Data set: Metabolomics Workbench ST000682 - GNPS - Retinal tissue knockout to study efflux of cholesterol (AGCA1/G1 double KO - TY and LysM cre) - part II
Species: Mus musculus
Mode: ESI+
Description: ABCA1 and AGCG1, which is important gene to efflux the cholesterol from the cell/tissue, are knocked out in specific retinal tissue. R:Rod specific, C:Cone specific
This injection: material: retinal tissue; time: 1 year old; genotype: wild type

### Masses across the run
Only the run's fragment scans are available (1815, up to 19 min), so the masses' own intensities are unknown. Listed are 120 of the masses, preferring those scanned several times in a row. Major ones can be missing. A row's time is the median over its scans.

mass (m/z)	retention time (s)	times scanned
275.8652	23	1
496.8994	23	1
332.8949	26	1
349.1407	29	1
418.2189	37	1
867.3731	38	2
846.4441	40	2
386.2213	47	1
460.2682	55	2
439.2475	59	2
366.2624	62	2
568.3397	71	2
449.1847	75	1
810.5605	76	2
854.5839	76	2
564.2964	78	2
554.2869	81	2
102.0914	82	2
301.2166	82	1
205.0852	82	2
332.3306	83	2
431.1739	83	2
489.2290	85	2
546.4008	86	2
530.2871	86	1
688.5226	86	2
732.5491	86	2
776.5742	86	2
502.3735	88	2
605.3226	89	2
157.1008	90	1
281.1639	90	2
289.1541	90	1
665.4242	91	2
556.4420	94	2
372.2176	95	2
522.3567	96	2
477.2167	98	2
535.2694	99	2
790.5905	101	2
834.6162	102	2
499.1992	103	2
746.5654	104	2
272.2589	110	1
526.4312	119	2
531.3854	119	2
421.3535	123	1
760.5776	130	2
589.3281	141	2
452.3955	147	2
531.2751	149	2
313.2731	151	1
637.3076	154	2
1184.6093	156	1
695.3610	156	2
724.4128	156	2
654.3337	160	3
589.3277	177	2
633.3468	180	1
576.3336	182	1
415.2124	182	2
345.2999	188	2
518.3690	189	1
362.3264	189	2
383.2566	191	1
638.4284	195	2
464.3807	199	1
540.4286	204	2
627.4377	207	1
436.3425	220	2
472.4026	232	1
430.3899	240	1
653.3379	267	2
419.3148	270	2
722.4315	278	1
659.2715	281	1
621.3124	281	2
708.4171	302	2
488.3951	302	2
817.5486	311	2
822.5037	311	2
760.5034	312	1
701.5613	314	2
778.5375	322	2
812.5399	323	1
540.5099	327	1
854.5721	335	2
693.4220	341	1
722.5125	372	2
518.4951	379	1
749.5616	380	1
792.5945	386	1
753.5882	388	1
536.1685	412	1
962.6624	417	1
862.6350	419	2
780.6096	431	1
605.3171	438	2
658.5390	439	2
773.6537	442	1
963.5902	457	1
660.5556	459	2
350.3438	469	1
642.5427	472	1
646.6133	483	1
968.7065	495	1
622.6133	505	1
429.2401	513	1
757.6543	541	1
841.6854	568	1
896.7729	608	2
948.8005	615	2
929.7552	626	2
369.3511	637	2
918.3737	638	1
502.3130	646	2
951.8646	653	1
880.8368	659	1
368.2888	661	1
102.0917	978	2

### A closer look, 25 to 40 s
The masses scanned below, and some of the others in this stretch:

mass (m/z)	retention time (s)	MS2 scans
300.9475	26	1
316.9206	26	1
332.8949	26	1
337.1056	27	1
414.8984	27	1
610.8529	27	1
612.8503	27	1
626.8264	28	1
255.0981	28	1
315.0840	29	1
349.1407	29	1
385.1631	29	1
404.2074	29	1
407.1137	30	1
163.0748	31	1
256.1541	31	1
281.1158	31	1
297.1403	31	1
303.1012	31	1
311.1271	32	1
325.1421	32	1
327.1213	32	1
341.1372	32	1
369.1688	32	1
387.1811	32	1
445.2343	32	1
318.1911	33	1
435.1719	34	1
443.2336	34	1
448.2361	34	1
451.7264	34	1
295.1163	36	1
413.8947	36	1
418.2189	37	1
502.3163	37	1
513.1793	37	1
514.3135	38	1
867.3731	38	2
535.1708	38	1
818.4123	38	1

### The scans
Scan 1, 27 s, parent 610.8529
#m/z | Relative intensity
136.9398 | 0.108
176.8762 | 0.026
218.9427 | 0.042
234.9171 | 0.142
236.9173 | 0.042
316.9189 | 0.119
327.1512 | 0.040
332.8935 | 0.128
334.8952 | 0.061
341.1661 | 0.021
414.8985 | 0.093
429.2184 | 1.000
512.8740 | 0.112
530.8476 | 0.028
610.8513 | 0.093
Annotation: Likely inorganic or metal-containing ion. Confidence 0.80.

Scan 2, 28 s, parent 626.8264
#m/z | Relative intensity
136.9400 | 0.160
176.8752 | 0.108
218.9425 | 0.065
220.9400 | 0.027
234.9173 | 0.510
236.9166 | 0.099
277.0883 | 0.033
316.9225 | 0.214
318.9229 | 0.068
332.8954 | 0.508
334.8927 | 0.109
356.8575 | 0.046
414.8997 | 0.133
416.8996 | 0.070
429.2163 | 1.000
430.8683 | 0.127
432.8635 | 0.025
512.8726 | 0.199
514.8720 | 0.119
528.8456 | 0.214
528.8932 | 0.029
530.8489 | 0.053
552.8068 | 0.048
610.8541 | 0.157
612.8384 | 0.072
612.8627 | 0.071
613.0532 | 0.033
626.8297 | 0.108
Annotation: Likely inorganic or metal-containing ion. Confidence 0.80.

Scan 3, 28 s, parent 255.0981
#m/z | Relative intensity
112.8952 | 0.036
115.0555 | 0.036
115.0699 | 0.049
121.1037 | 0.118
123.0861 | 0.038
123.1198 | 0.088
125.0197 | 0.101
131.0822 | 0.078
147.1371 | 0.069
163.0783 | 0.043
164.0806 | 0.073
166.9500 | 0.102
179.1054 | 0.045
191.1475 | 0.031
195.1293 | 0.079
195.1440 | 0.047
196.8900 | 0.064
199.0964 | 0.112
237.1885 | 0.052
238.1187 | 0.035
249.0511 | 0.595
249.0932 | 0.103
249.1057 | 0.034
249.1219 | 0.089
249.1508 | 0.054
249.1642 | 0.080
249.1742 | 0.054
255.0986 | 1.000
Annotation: Small ions: 147.1371 C8H19O2+, 115.0555 C9H7+.

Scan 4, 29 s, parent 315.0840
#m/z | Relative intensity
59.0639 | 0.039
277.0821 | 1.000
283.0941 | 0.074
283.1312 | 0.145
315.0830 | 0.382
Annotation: Unknown.

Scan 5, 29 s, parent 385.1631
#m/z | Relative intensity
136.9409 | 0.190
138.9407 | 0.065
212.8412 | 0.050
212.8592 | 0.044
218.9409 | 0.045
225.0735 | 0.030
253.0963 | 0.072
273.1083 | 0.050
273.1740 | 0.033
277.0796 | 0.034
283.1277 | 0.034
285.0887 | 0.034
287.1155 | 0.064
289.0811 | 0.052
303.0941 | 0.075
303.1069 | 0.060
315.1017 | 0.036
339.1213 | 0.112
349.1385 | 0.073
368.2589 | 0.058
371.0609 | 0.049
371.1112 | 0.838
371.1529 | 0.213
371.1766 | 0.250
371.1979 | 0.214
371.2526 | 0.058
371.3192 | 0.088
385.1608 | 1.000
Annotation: Ion formula probably C20H26NaO6+. Some main peaks are unassigned, so the spectrum may be mixed.

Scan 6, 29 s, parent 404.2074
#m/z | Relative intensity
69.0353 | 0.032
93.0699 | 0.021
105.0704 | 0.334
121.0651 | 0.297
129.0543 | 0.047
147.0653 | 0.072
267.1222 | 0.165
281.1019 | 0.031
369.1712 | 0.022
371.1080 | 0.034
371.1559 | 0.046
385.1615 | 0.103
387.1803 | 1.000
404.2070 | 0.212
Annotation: Ion C22H30NO6+, likely [M+NH4]+ of C22H26O6; structure open. Confidence 0.99.
Chance of each structure for C22H26O6 [M+NH4]+: Cc1ccc(C2OC3COC(c4ccc(C)cc4)OC3C(C(O)CO)O2)cc1: 47%; Cc1cccc(C2OC3COC(c4cccc(C)c4)OC3C(C(O)CO)O2)c1: 6%; Cc1ccccc1C1OC2COC(c3ccccc3C)OC2C(C(O)CO)O1: 5%; Cc1ccc(C2OCC(C3OC(c4ccc(C)cc4)OC3C(O)CO)O2)cc1: 4%; none of these: 38%
Peak assignments: 404.2070: precursor; 387.1803: C22H27O6+; 267.1222: C14H19O5+; 147.0653: C6H11O4+; 129.0543: C6H9O3+; 121.0651: C8H9O+; 105.0704: C8H9+

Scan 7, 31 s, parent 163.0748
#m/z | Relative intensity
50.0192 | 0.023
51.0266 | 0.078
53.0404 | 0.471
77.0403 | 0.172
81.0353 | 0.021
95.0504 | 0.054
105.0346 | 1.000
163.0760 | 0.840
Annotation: Ion formula probably C10H11O2+. This spectrum alone may not be enough to confirm it. Confidence 0.54.
Chance of each structure for C10H10O2 [M+H]+: Allyl benzoate, C=CCOC(=O)c1ccccc1: 14%; Benzoylacetone, CC(=O)CC(=O)c1ccccc1: 3%; none of these: 83%
Peak assignments: 163.0760: precursor; 105.0346: C7H5O+; 95.0504: C6H7O+

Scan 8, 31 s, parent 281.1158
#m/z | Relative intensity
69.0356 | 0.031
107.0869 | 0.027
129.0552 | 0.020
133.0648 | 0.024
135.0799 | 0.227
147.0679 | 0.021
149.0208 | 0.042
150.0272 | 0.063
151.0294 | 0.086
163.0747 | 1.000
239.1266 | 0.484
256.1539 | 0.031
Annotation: Ion formula probably C13H17N2O5+. This spectrum alone may not be enough to confirm it. Confidence 0.77.
Chance of each structure for C13H16N2O5 [M+H]+: H-phe-asp-oh, NC(Cc1ccccc1)C(=O)NC(CC(=O)O)C(=O)O: 53%; none of these: 47%
Peak assignments: 163.0747: C10H11O2+; 135.0799: C9H11O+

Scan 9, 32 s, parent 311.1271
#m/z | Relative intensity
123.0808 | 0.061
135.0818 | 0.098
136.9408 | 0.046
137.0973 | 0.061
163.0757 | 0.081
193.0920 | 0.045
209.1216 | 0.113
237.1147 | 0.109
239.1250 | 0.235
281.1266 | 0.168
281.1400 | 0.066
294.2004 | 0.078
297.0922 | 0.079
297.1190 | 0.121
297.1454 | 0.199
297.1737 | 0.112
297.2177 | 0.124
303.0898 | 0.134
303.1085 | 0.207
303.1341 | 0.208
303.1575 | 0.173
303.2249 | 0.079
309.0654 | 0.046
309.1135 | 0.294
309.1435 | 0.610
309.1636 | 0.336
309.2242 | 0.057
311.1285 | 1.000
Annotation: Ion formula probably C19H19O4+. This spectrum alone may not be enough to confirm it. Some main peaks are unassigned, so the spectrum may be mixed.

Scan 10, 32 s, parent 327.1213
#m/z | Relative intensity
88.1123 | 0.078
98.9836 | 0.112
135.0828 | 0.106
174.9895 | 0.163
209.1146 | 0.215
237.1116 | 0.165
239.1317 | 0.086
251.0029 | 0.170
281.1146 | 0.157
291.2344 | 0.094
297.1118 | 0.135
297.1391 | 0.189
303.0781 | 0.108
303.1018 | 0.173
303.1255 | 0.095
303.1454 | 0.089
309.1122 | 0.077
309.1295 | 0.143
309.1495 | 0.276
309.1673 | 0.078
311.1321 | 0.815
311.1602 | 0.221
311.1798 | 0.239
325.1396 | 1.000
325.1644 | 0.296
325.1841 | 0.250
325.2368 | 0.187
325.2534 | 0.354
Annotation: Mass differences fit CH2O to 297.1118, CH2O2 to 281.1146. Small ions: 88.1123 C5H14N+.

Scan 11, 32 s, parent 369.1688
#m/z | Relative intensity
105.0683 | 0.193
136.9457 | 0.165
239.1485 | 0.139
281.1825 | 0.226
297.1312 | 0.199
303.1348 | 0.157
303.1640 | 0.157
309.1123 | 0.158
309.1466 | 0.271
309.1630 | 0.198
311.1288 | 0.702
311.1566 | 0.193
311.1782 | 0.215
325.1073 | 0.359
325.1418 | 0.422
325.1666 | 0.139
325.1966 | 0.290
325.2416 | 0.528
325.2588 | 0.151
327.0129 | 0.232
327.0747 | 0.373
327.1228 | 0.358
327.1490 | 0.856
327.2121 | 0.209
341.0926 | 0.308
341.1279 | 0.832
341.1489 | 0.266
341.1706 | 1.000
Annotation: Mass differences fit C3H6 to 327.1228, C2H4O2 to 309.1466.

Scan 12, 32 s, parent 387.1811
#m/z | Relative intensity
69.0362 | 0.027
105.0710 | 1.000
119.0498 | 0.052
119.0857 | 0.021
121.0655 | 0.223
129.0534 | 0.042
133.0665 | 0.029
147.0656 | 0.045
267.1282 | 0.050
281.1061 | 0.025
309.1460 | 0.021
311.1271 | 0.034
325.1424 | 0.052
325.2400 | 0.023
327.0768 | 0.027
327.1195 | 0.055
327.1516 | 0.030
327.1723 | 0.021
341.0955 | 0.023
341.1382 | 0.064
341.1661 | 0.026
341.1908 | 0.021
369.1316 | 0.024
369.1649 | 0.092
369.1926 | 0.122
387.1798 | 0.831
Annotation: Elutes with scan 6, and together they fit one molecule, C22H26O6, as [M+NH4]+ there and [M+H]+ here. That would make the ion C22H27O6+.
Chance of each structure for C22H26O6 [M+H]+: Cc1ccc(C2OC3COC(c4ccc(C)cc4)OC3C(C(O)CO)O2)cc1: 38%; Cc1ccc(C2OC3COC(c4ccccc4C)OC3C(C(O)CO)O2)cc1: 6%; Cc1ccccc1C1OC2COC(c3ccccc3C)OC2C(C(O)CO)O1: 5%; Cc1cccc(C2OC3COC(c4cccc(C)c4)OC3C(C(O)CO)O2)c1: 4%; none of these: 47%
Peak assignments: 387.1798: precursor; 341.1382: C20H21O5+; 325.1424: C20H21O4+; 147.0656: C6H11O4+; 121.0655: C8H9O+; 119.0498: C8H7O+; 105.0710: C8H9+

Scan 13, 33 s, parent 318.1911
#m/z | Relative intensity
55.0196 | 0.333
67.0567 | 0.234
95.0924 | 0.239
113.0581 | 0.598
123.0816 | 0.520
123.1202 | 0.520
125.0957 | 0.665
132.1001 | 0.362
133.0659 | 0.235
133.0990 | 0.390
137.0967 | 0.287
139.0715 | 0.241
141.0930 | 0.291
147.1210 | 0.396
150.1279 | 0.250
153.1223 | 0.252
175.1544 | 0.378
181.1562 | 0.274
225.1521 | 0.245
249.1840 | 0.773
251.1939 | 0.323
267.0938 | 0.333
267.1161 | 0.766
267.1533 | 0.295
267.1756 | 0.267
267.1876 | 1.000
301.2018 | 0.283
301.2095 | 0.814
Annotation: Ion formula probably C15H28NO6+. This spectrum alone may not be enough to confirm it.

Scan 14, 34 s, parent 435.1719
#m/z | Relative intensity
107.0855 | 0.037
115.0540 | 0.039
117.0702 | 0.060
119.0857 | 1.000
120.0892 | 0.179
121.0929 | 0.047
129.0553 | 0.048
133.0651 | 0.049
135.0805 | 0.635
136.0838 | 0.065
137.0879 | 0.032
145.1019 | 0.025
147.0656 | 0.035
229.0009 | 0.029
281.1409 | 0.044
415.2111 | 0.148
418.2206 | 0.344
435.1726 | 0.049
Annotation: Small ions: 119.0857 C9H11+, 117.0702 C9H9+.

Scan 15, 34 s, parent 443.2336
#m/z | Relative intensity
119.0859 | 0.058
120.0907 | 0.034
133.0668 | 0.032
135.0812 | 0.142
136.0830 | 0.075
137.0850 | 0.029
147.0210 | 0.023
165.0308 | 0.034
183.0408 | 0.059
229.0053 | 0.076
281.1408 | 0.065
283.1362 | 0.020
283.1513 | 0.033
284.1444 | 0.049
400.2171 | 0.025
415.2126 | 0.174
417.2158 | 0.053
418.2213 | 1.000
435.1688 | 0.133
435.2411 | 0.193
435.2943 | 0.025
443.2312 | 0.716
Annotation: Small ions: 135.0812 C9H11O+, 119.0859 C9H11+.

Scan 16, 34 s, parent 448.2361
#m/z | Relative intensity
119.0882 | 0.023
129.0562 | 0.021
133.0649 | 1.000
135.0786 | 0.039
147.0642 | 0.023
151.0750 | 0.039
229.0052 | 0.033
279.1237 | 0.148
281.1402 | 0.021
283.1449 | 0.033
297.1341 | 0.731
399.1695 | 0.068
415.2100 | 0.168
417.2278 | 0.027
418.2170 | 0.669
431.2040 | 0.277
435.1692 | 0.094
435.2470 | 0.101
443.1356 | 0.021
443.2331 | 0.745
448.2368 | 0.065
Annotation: Ion C24H34NO7+, likely [M+NH4]+ of C24H30O7; structure open. This scan alone may not settle the call. Confidence 0.83.
Peak assignments: 448.2368: precursor; 431.2040: C24H31O7+; 297.1341: C15H21O6+; 279.1237: C15H19O5+; 133.0649: C9H9O+

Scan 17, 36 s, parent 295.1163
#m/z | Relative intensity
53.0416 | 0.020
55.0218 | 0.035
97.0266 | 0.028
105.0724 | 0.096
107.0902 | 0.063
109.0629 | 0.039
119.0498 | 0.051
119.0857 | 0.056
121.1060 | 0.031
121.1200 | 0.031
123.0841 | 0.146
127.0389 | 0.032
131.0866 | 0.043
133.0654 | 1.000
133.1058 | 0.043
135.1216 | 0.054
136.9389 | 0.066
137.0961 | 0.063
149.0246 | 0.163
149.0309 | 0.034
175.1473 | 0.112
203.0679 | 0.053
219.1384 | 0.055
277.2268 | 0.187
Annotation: Small ions: 119.0857 C9H11+. Ranked ion formulas (unconfirmed): C15H19O6+ 0.20.

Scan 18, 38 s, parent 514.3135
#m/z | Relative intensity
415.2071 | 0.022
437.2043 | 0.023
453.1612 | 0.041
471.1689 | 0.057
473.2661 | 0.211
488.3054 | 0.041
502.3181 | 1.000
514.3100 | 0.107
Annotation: Ranked ion formulas (unconfirmed): C23H49NO9P+ 0.10.

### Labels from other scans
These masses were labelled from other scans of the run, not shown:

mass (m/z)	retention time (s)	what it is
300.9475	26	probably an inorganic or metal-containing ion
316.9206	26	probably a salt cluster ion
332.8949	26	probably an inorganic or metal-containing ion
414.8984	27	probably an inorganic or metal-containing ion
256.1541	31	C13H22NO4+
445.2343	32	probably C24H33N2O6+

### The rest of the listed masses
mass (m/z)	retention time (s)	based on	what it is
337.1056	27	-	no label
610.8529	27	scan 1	probably an inorganic or metal-containing ion
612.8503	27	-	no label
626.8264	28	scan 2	probably an inorganic or metal-containing ion
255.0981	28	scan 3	no label
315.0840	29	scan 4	no label
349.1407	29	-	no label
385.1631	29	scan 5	tentatively C20H26NaO6+ (the spectrum may be mixed)
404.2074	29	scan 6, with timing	probably [M+NH4]+ of the molecule that gives 387.1811 (C22H26O6)
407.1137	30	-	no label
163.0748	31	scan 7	tentatively C10H11O2+
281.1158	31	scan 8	tentatively C13H17N2O5+
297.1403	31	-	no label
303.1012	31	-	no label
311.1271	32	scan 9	tentatively C19H19O4+ (the spectrum may be mixed)
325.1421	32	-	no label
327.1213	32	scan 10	no label
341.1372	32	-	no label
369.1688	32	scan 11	no label
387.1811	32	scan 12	probably C22H26O6 [M+H]+
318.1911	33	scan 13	tentatively C15H28NO6+
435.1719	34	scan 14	no label
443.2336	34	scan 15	no label
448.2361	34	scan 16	probably C24H30O7 [M+NH4]+
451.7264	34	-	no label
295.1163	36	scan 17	no label
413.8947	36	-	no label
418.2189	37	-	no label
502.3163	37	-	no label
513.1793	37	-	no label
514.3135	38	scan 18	no label
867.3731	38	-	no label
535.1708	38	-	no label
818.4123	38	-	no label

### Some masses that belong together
- At 32 s, 2 masses probably come from one molecule, C22H26O6: 387.1811 [M+H]+ and 404.2074 [M+NH4]+.